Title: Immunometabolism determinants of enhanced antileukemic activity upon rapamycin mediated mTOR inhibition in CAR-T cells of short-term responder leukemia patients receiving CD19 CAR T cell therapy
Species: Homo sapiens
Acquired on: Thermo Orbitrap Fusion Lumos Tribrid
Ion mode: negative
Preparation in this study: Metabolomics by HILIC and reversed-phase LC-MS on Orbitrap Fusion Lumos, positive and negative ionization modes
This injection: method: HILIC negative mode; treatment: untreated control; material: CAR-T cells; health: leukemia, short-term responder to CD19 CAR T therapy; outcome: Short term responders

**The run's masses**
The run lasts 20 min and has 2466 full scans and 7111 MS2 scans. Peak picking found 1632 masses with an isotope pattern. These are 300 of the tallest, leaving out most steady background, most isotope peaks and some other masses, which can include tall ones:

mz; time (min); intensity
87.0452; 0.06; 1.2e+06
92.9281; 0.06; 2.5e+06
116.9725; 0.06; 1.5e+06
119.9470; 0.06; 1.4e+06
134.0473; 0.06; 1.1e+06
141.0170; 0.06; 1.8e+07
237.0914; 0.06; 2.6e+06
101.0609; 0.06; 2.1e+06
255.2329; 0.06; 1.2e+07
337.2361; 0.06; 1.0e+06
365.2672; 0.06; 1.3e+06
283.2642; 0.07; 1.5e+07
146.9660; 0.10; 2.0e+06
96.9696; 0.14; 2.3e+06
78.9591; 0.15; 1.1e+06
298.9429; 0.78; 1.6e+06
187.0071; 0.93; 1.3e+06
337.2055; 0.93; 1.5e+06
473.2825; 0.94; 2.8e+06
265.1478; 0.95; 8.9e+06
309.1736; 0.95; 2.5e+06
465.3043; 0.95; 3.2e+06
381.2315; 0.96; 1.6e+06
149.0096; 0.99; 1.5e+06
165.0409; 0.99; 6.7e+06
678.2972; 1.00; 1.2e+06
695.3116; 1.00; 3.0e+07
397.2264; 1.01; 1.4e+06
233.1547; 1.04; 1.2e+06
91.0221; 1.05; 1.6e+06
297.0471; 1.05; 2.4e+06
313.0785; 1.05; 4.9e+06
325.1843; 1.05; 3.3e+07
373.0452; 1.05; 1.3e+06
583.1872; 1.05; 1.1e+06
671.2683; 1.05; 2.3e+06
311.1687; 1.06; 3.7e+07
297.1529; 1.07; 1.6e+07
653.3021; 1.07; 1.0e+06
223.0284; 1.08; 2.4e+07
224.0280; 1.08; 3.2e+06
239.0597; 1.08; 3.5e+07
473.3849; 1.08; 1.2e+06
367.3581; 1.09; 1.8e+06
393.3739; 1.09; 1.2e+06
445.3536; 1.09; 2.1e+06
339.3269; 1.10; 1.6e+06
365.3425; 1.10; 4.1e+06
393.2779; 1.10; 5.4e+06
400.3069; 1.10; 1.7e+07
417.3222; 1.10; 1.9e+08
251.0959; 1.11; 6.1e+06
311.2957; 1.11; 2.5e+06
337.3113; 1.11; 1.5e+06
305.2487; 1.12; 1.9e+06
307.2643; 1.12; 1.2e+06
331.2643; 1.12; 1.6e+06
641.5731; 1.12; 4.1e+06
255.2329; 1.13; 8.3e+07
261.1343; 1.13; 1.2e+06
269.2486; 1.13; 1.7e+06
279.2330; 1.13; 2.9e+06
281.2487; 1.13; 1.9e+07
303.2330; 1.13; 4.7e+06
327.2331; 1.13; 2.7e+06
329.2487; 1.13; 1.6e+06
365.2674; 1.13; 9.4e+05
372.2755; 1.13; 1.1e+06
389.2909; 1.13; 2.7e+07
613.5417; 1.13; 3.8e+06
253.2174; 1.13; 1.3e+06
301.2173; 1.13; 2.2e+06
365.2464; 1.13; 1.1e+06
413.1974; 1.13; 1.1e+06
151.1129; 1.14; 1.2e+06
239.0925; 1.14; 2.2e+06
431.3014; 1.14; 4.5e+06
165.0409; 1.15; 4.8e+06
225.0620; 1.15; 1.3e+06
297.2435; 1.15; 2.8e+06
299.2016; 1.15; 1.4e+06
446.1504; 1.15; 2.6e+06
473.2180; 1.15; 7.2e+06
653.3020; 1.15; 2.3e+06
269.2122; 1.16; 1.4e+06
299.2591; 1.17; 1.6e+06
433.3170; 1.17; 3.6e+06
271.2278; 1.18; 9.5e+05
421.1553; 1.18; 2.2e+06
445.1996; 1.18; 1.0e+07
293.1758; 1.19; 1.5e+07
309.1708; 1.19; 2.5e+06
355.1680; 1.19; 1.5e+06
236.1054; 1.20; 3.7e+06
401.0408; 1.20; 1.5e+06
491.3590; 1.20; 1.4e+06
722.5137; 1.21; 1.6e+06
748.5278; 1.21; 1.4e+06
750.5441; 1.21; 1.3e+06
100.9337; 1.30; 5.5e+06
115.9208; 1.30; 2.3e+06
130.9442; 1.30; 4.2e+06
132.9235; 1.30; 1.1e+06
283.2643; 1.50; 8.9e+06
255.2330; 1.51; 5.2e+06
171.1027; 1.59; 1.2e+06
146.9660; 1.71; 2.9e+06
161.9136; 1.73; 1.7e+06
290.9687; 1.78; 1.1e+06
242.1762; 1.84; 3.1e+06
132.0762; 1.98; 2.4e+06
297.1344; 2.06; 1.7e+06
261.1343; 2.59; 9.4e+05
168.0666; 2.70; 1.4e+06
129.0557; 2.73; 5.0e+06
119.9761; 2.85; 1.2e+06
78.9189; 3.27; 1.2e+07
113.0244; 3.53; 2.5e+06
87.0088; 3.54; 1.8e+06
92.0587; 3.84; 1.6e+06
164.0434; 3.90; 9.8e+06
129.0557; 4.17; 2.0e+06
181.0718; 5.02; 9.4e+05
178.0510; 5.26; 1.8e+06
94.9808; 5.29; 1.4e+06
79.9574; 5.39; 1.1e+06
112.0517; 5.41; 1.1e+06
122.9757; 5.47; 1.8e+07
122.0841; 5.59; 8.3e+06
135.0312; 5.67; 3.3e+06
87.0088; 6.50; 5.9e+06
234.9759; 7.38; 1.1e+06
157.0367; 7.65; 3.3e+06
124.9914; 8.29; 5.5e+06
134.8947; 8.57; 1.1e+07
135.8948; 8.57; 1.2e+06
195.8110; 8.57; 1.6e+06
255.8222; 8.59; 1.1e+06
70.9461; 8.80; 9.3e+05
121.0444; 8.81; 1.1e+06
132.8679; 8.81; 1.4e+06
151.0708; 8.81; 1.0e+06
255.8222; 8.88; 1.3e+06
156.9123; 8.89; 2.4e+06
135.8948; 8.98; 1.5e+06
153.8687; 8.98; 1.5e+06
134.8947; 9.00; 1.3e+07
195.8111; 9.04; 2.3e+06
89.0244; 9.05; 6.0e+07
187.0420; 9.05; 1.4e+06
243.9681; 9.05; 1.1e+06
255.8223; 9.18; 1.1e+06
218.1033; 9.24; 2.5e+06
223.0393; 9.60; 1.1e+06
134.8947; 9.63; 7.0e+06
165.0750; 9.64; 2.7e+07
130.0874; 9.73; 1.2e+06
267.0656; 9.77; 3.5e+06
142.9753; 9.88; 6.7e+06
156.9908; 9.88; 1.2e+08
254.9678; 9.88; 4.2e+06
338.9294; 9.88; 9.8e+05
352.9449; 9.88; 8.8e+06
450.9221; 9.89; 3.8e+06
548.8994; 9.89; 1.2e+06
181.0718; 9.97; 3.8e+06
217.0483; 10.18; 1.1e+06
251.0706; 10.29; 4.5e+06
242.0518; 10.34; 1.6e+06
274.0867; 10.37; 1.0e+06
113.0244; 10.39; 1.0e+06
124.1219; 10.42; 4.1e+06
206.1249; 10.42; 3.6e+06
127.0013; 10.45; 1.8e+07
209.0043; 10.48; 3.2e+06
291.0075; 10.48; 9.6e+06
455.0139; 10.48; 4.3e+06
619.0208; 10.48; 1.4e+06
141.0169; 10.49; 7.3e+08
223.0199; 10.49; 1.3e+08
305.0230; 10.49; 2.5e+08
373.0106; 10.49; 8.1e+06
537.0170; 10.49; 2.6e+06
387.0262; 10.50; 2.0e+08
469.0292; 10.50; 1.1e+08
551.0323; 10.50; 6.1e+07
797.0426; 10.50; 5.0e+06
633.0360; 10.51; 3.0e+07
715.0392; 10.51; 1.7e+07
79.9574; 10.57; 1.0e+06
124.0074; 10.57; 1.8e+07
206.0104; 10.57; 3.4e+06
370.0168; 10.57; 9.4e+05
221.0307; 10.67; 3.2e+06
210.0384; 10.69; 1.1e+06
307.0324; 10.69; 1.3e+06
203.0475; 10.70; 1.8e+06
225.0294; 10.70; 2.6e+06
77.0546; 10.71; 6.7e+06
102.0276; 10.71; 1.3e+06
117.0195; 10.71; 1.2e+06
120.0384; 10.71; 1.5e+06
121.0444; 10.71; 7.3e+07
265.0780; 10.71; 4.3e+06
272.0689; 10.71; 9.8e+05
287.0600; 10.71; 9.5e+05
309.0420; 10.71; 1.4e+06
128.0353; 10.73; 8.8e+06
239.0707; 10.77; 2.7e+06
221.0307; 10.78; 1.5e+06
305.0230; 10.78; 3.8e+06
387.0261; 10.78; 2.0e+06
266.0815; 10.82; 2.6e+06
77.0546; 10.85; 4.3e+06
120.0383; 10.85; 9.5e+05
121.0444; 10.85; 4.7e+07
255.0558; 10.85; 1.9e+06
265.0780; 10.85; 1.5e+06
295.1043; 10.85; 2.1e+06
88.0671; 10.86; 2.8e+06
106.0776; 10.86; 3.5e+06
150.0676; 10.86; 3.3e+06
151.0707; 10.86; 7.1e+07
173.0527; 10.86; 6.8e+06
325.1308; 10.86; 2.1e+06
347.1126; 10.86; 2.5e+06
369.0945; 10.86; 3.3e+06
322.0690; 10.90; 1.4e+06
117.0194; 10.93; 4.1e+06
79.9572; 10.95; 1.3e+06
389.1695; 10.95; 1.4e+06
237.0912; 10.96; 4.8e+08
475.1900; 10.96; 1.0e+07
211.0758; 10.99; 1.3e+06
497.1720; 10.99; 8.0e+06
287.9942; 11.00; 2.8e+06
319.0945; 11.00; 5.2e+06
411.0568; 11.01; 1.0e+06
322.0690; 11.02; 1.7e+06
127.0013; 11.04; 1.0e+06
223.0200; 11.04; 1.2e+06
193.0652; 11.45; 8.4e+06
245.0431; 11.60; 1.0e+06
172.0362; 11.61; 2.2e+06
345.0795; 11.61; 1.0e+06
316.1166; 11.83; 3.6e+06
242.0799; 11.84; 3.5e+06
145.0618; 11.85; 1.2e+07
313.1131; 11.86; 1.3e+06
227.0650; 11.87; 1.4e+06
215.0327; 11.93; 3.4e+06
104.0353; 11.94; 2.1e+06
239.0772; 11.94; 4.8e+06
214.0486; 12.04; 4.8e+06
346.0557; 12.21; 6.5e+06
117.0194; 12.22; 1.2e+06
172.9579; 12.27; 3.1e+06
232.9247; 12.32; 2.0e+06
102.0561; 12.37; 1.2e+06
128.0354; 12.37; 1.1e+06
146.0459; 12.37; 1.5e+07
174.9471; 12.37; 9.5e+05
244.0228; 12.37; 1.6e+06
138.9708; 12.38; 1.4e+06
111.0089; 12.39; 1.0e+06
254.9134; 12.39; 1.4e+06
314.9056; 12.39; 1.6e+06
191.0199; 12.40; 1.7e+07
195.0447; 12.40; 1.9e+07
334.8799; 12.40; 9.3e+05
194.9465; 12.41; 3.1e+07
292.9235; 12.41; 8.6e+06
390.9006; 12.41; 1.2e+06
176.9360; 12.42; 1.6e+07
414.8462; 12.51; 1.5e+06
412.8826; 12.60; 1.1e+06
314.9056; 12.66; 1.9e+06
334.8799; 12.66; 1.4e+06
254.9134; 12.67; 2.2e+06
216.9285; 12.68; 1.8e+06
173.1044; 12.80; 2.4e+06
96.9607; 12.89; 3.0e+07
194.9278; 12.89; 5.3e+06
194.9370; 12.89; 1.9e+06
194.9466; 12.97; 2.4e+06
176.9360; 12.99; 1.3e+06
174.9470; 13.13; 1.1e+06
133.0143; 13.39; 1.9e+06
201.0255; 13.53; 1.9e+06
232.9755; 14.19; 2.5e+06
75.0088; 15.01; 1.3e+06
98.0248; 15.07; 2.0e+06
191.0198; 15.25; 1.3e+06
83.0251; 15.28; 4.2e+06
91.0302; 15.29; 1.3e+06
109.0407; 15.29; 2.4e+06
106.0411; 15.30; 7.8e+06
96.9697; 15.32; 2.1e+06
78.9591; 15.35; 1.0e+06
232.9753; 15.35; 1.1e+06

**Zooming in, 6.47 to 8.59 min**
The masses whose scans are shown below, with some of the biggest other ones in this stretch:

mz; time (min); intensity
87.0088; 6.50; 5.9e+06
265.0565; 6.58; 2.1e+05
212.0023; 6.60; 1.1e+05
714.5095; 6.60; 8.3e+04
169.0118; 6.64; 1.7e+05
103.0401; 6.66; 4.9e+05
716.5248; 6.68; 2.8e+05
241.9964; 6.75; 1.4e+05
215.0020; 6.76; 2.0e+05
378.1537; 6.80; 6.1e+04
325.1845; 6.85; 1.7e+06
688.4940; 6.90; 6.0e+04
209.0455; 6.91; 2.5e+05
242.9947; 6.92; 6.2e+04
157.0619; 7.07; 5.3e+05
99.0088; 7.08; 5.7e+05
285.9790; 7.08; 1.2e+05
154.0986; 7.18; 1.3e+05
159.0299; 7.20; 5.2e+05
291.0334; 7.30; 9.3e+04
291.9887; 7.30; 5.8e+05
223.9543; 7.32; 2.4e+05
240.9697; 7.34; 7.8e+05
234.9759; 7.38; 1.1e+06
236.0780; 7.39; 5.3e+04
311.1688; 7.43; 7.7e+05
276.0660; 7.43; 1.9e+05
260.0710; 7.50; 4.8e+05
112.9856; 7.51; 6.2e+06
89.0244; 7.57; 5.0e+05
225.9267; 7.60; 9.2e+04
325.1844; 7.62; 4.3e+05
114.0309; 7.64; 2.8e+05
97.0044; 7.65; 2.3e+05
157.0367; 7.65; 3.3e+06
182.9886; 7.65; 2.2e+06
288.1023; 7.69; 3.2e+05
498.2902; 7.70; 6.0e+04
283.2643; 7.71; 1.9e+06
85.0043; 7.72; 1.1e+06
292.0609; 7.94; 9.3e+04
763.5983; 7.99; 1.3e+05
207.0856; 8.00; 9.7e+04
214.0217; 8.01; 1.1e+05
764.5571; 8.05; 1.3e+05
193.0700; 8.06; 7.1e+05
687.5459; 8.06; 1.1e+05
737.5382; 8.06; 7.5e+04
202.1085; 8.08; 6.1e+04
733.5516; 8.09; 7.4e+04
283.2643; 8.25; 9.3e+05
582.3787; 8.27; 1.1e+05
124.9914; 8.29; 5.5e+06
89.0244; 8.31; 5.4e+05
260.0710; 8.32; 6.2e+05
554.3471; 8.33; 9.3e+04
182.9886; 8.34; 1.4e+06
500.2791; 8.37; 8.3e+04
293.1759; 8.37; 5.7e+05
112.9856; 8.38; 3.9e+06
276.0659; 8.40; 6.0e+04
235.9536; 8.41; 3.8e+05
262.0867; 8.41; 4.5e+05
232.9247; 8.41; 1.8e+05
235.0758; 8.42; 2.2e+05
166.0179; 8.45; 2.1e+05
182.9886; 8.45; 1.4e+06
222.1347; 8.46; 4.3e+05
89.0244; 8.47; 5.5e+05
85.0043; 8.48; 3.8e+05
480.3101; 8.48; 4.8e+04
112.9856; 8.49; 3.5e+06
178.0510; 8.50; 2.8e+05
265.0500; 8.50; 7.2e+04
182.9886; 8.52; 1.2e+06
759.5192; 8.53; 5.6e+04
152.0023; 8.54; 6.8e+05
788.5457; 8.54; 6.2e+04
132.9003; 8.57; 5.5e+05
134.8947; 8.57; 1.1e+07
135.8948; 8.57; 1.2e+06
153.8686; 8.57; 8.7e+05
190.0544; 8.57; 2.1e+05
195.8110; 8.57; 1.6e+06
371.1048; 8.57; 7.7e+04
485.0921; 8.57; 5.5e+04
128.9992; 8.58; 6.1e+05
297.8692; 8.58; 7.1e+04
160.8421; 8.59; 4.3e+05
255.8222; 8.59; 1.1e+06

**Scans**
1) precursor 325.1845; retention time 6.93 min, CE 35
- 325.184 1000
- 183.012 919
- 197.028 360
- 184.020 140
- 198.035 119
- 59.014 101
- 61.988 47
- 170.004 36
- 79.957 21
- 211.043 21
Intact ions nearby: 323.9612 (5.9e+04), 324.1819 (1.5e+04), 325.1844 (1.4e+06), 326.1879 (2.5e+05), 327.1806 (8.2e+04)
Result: [M-H]- of C18H30O3S; a weak lead is 4-dodecan-6-ylbenzenesulfonic acid, CCCCCCC(CCCCC)c1ccc(S(=O)(=O)O)cc1 or something close to it. (p = 0.52).
Peak assignments:
59.014 = C2H3O2-
183.012 = C8H7O3S-
184.020 = C8H8O3S-•
197.028 = C9H9O3S-
198.035 = C9H10O3S-•
325.184 = C18H29O3S- precursor

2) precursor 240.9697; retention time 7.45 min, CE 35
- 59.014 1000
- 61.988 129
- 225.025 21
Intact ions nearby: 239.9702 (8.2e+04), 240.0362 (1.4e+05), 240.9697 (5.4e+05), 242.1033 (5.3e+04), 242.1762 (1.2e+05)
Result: Candidate ion formulas, none certain: C5H6ClN2O5S-, score 0.09.

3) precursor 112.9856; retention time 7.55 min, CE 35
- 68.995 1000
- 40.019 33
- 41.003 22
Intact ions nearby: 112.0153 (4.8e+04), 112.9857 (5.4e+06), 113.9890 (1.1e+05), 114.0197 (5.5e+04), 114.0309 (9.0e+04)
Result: Ion formula C2F3O2-; adduct and structure open. (p = 1.00). Likely class: Carboxylic acids and derivatives. May be an in-source fragment.
Peak assignments:
68.995 = CF3-

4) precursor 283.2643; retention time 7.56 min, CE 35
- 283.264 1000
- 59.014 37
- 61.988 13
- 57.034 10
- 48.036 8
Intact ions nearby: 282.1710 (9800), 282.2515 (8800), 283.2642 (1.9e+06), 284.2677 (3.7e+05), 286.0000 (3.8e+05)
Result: Ion formula C18H35O2-; adduct and structure open. (p = 1.00).
Peak assignments:
57.034 = C3H5O-
59.014 = C2H3O2-
283.264 = C18H35O2- precursor

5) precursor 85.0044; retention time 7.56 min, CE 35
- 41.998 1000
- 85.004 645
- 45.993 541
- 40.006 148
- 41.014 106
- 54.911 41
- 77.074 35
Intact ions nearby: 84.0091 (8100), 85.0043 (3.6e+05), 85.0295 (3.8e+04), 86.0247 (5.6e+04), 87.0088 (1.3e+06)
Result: Ion formula C2HN2O2-; adduct and structure open. (p = 0.92).
Peak assignments:
41.998 = CNO-
85.004 = C2HN2O2- precursor

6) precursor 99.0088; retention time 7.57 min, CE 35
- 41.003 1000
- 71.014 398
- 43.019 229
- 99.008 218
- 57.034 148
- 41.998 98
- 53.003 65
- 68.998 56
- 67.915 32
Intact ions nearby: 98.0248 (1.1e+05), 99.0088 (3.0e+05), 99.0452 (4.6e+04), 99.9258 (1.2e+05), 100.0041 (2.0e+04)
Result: Ion formula C4H3O3-; adduct and structure open. (p = 1.00).
Peak assignments:
41.003 = C2HO-
43.019 = C2H3O-
53.003 = C3HO-
68.998 = C3HO2-
71.014 = C3H3O2-
99.008 = C4H3O3- precursor

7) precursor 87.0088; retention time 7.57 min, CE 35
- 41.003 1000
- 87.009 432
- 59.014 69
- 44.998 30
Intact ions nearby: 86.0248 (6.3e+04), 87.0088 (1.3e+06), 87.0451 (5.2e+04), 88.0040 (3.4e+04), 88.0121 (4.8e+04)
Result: Ion formula C3H3O3-; adduct and structure open. (p = 1.00).
Peak assignments:
41.003 = C2HO-
59.014 = C2H3O2-
87.009 = C3H3O3- precursor

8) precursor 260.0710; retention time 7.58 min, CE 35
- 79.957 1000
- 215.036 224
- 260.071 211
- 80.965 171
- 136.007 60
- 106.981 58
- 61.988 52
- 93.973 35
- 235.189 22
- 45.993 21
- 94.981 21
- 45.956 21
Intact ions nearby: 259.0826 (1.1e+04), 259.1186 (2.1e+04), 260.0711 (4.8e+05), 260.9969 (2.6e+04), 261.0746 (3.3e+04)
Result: C9H14N3O4S-; most likely C9H15N3O4S as [M-H]-. No structure assigned. (p = 0.99).
Peak assignments:
80.965 = HO3S-
106.981 = C2H3O3S-
136.007 = C3H6NO3S-
215.036 = C7H9N3O3S-•
260.071 = C9H14N3O4S- precursor

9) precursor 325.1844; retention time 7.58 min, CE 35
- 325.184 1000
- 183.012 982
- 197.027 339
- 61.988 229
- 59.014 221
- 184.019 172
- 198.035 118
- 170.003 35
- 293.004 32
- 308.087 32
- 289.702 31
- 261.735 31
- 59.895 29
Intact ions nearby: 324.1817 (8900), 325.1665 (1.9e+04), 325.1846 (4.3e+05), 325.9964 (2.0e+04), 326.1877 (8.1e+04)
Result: Ion formula C18H29O3S-; adduct and structure open. (p = 1.00). Likely class: Benzene and substituted derivatives.
Peak assignments:
59.014 = C2H3O2-
183.012 = C8H7O3S-
184.019 = C8H8O3S-•
197.027 = C9H9O3S-
198.035 = C9H10O3S-•
325.184 = C18H29O3S- precursor

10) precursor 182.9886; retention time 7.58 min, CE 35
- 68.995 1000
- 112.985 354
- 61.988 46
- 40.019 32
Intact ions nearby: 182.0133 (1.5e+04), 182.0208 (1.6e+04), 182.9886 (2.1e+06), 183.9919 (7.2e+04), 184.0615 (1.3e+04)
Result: Ion formula C3HF6O2-; adduct and structure open. (p = 0.99).
Peak assignments:
68.995 = CF3-
112.985 = C2F3O2-

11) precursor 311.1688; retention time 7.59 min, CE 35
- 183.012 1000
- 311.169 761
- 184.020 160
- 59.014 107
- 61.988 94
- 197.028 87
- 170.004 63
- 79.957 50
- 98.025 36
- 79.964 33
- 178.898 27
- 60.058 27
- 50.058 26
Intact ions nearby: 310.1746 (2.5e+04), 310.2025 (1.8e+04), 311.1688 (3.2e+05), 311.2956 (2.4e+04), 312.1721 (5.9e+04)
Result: C17H27O3S-; most likely C17H28O3S as [M-H]-. No structure assigned. (p = 0.97).
Chance of each structure for C17H28O3S [M-H]-:
4-undecan-3-ylbenzenesulfonic acid, CCCCCCCCC(CC)c1ccc(S(=O)(=O)O)cc1, p=0.13
4-undecan-6-ylbenzenesulfonic acid, CCCCCC(CCCCC)c1ccc(S(=O)(=O)O)cc1, p=0.11
C11-LAS, CCCCCCC(CCCC)c1ccc(S(=O)(=O)O)cc1, p=0.07
4-undecan-2-ylbenzenesulfonic acid, CCCCCCCCCC(C)c1ccc(S(=O)(=O)O)cc1, p=0.07
something else, p=0.62
Peak assignments:
59.014 = C2H3O2-
183.012 = C8H7O3S-
184.020 = C8H8O3S-•
197.028 = C9H9O3S-
311.169 = C17H27O3S- precursor

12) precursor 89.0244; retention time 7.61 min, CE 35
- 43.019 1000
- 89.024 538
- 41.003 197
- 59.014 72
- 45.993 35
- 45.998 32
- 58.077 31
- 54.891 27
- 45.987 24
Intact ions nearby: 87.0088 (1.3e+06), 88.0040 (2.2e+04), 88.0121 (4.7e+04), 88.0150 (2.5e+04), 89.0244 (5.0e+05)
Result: Ion formula C3H5O3-; adduct and structure open. (p = 1.00).
Peak assignments:
41.003 = C2HO-
43.019 = C2H3O-
59.014 = C2H3O2-
89.024 = C3H5O3- precursor

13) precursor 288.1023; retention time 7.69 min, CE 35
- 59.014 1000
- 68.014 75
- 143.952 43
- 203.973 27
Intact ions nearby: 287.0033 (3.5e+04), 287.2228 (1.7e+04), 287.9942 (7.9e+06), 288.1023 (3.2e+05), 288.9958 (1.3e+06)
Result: Candidate ion formulas, none certain: C11H18N3O4S-, score 0.93. If right, neutral C11H19N3O4S, [M-H]-. Assuming C11H18N3O4S-: peaks explained: 68.014 C3H2NO-, 59.014 C2H3O2-. The spectrum may be mixed.

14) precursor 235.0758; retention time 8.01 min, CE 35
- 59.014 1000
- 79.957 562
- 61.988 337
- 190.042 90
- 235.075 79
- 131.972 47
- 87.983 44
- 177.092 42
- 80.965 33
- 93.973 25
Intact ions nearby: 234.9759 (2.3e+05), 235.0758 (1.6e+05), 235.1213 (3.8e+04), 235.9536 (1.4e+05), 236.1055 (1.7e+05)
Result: Ion formula probably C8H15N2O4S-. (p = 0.87) The spectrum may be mixed.
Peak assignments:
59.014 = C2H3O2-
235.075 = C8H15N2O4S- precursor

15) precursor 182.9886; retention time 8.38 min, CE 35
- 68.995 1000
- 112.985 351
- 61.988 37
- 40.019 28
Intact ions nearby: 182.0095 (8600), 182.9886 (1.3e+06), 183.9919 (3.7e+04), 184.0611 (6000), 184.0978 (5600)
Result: Ion formula C3HF6O2-; adduct and structure open. (p = 0.99).
Peak assignments:
68.995 = CF3-
112.985 = C2F3O2-

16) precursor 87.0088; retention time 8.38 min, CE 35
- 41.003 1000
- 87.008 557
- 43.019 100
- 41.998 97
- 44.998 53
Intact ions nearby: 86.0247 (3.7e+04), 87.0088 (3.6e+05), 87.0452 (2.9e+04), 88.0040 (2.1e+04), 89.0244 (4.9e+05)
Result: Ion formula C3H3O3-; adduct and structure open. (p = 1.00).
Peak assignments:
41.003 = C2HO-
43.019 = C2H3O-
44.998 = CHO2-
87.008 = C3H3O3- precursor

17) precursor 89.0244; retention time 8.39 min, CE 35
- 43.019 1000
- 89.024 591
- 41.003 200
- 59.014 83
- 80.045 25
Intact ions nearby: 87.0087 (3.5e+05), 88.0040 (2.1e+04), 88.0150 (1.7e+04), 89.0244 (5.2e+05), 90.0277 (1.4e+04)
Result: Ion formula C3H5O3-; adduct and structure open. (p = 1.00).
Peak assignments:
41.003 = C2HO-
43.019 = C2H3O-
59.014 = C2H3O2-
89.024 = C3H5O3- precursor

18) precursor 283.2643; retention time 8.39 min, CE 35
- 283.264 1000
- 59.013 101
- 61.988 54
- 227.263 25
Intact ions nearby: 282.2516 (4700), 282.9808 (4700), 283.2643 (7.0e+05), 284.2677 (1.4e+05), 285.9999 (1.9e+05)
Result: Ion formula C18H35O2-; adduct and structure open. (p = 1.00).
Peak assignments:
59.013 = C2H3O2-
283.264 = C18H35O2- precursor

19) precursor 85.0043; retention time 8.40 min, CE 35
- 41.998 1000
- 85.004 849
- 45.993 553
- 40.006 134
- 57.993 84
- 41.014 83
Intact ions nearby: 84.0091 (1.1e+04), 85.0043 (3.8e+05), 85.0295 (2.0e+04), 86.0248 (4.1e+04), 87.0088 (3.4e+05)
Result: Ion formula C2HN2O2-; adduct and structure open. (p = 0.92).
Peak assignments:
41.998 = CNO-
57.993 = CNO2-
85.004 = C2HN2O2- precursor

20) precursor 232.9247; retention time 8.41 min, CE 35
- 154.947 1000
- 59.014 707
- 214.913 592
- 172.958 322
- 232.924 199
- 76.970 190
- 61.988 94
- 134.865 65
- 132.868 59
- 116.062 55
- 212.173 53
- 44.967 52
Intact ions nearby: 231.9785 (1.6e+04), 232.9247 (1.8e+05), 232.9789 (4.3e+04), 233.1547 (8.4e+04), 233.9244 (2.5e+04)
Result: Reads as inorganic or metal-containing ion. (p = 0.80)

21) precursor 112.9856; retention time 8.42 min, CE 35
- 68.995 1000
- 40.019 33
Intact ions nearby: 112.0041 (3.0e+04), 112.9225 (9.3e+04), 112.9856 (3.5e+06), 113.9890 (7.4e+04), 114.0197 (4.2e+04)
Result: Ion formula C2F3O2-; adduct and structure open. May be an in-source fragment. (p = 1.00).
Peak assignments:
68.995 = CF3-

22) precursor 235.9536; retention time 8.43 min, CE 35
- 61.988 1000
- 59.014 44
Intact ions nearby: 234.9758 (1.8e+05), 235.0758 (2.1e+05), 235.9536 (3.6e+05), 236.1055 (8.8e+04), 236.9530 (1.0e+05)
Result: Candidate ion formulas, none certain: C5H3ClN3O4S-, score 0.09.

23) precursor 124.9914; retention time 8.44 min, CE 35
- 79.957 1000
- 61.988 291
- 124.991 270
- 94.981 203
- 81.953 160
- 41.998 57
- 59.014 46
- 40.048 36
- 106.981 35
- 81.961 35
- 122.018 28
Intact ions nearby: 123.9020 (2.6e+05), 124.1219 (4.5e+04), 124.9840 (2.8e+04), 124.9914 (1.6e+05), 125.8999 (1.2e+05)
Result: Ion formula C2H5O4S-; adduct and structure open. (p = 1.00).
Peak assignments:
59.014 = C2H3O2-
94.981 = CH3O3S-
124.991 = C2H5O4S- precursor

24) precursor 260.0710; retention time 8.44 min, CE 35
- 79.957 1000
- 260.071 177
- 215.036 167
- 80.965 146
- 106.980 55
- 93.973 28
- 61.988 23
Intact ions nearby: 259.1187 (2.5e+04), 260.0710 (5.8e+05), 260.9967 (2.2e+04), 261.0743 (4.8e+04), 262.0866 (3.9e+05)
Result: C9H14N3O4S-; most likely C9H15N3O4S as [M-H]-. No structure assigned. (p = 0.99).
Peak assignments:
80.965 = HO3S-
106.980 = C2H3O3S-
215.036 = C7H9N3O3S-•
260.071 = C9H14N3O4S- precursor

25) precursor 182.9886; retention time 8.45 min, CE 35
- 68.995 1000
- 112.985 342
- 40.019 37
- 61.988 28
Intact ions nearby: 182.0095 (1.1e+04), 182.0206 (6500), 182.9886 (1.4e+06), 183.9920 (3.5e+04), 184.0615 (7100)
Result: Ion formula C3HF6O2-; adduct and structure open. (p = 0.99).
Peak assignments:
68.995 = CF3-
112.985 = C2F3O2-

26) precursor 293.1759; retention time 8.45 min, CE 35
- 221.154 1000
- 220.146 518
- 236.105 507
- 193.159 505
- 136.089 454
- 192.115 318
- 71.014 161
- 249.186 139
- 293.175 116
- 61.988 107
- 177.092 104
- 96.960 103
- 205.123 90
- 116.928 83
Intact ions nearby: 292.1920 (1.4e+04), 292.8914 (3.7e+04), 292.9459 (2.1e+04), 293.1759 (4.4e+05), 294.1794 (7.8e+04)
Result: Formula only (level 4): ion C17H25O4-; adduct uncertain.
Peak assignments:
71.014 = C3H3O2-
136.089 = C9H12O-•
177.092 = C11H13O2-
192.115 = C12H16O2-•
193.159 = C13H21O-
205.123 = C13H17O2-
220.146 = C14H20O2-•
221.154 = C14H21O2-
236.105 = C13H16O4-•
249.186 = C16H25O2-
293.175 = C17H25O4- precursor

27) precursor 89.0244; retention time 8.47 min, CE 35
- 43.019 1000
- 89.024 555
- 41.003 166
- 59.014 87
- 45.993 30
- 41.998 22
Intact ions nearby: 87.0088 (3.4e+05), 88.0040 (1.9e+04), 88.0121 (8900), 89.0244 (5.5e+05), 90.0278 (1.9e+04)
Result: Ion formula C3H5O3-; adduct and structure open. (p = 1.00).
Peak assignments:
41.003 = C2HO-
43.019 = C2H3O-
59.014 = C2H3O2-
89.024 = C3H5O3- precursor

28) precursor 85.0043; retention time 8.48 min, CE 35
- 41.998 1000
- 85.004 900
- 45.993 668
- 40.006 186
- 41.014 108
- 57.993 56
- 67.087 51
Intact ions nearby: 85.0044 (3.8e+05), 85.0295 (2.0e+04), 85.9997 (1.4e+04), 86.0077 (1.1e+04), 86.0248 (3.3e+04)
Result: Ion formula C2HN2O2-; adduct and structure open. (p = 0.92).
Peak assignments:
41.998 = CNO-
57.993 = CNO2-
85.004 = C2HN2O2- precursor

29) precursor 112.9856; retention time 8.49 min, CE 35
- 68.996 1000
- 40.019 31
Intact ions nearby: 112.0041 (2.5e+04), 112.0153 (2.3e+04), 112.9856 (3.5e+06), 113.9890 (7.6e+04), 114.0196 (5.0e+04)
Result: Ion formula C2F3O2-; adduct and structure open. May be an in-source fragment. (p = 1.00).
Peak assignments:
68.996 = CF3-

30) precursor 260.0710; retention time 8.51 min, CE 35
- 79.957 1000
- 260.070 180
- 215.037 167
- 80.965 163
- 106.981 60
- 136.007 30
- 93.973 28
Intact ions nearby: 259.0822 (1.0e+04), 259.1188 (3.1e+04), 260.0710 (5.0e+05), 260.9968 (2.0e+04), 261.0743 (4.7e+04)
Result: C9H14N3O4S-; most likely C9H15N3O4S as [M-H]-. No structure assigned. (p = 0.99).
Peak assignments:
80.965 = HO3S-
106.981 = C2H3O3S-
215.037 = C7H9N3O3S-•
260.070 = C9H14N3O4S- precursor

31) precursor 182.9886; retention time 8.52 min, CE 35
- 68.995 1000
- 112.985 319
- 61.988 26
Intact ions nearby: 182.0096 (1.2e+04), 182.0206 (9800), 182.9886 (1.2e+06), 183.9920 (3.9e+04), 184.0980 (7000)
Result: Ion formula C3HF6O2-; adduct and structure open. (p = 0.99).
Peak assignments:
68.995 = CF3-
112.985 = C2F3O2-

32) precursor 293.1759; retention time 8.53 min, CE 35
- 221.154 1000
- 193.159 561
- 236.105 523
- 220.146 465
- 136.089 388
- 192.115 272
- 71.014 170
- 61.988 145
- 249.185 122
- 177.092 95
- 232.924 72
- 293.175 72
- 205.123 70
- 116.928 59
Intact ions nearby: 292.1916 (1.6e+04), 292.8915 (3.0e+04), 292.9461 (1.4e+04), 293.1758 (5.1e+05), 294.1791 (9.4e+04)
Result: Formula only (level 4): ion C17H25O4-; adduct uncertain.
Peak assignments:
71.014 = C3H3O2-
136.089 = C9H12O-•
177.092 = C11H13O2-
192.115 = C12H16O2-•
193.159 = C13H21O-
205.123 = C13H17O2-
220.146 = C14H20O2-•
221.154 = C14H21O2-
236.105 = C13H16O4-•
249.185 = C16H25O2-
293.175 = C17H25O4- precursor

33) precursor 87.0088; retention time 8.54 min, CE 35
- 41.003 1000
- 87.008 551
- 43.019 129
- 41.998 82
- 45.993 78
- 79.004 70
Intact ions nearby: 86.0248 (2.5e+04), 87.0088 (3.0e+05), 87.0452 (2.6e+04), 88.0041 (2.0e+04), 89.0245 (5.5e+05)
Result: Ion formula C3H3O3-; adduct and structure open. (p = 1.00).
Peak assignments:
41.003 = C2HO-
43.019 = C2H3O-
87.008 = C3H3O3- precursor

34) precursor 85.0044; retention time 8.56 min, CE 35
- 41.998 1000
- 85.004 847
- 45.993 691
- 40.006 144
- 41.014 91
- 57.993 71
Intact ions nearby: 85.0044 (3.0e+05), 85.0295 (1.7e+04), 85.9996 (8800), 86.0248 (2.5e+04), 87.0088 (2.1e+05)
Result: Ion formula C2HN2O2-; adduct and structure open. (p = 0.92).
Peak assignments:
41.998 = CNO-
57.993 = CNO2-
85.004 = C2HN2O2- precursor

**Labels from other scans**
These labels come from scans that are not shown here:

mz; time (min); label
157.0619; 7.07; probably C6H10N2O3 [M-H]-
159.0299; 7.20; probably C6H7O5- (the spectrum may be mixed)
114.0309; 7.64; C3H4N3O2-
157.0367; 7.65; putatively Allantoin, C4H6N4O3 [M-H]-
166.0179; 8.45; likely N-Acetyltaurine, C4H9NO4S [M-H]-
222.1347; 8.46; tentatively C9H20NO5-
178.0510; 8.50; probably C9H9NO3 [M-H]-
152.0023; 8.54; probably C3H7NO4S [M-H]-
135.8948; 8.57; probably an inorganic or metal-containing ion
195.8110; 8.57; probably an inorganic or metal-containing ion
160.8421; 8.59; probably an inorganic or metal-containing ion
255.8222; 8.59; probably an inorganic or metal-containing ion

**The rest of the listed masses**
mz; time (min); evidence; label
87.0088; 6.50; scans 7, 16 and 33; C3H3O3-
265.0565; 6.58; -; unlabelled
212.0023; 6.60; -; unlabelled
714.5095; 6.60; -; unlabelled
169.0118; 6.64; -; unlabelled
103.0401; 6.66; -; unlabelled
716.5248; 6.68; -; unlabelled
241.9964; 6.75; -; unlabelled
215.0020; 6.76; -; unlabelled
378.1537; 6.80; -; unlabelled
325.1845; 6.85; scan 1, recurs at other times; tentatively 4-dodecan-6-ylbenzenesulfonic acid or an isomer, C18H30O3S [M-H]-, usually a lab contaminant (perhaps background, or a peak's tail)
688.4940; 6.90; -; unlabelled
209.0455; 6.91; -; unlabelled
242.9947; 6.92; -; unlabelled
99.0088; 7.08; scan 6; C4H3O3-
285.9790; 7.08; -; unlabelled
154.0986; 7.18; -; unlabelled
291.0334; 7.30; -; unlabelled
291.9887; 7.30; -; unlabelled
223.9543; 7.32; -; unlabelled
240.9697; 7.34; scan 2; unlabelled
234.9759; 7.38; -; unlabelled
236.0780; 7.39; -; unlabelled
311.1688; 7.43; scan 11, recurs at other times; probably C17H28O3S [M-H]- (perhaps background, or a peak's tail)
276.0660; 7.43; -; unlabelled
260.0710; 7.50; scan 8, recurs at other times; probably C9H15N3O4S [M-H]- (perhaps background, or a peak's tail)
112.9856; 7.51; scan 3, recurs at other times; C2F3O2- (perhaps background, or a peak's tail)
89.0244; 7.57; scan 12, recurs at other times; C3H5O3- (perhaps background, or a peak's tail)
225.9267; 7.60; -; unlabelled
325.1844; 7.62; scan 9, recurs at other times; C18H29O3S- (perhaps background, or a peak's tail)
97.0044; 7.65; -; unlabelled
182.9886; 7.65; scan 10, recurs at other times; C3HF6O2- (perhaps background, or a peak's tail)
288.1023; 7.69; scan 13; unlabelled
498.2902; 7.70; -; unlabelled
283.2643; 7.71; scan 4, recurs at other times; C18H35O2- (perhaps background, or a peak's tail)
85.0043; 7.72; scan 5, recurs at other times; C2HN2O2- (perhaps background, or a peak's tail)
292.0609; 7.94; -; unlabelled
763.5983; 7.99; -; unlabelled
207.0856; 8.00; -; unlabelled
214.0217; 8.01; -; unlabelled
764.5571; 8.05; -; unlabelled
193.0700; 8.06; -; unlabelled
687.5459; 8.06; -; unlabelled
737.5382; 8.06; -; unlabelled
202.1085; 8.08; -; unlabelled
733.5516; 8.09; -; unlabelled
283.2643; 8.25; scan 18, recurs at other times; C18H35O2- (perhaps background, or a peak's tail)
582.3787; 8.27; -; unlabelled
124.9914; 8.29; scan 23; C2H5O4S-
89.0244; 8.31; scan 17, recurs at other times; C3H5O3- (perhaps background, or a peak's tail)
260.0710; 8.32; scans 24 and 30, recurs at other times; probably C9H15N3O4S [M-H]- (perhaps background, or a peak's tail)
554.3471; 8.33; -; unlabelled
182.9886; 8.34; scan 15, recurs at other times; C3HF6O2- (perhaps background, or a peak's tail)
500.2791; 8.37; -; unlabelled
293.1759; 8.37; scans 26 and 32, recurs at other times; C17H25O4- (perhaps background, or a peak's tail)
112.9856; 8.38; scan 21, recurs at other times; C2F3O2- (perhaps background, or a peak's tail)
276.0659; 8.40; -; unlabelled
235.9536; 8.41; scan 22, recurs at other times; unlabelled (perhaps background, or a peak's tail)
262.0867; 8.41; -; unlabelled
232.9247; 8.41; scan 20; probably an inorganic or metal-containing ion
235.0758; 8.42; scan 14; tentatively C8H15N2O4S- (the spectrum may be mixed)
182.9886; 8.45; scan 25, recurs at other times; C3HF6O2- (perhaps background, or a peak's tail)
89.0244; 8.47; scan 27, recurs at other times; C3H5O3- (perhaps background, or a peak's tail)
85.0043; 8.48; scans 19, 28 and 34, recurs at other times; C2HN2O2- (perhaps background, or a peak's tail)
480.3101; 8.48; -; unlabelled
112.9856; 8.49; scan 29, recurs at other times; C2F3O2- (perhaps background, or a peak's tail)
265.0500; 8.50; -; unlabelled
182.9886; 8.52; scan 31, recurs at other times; C3HF6O2- (perhaps background, or a peak's tail)
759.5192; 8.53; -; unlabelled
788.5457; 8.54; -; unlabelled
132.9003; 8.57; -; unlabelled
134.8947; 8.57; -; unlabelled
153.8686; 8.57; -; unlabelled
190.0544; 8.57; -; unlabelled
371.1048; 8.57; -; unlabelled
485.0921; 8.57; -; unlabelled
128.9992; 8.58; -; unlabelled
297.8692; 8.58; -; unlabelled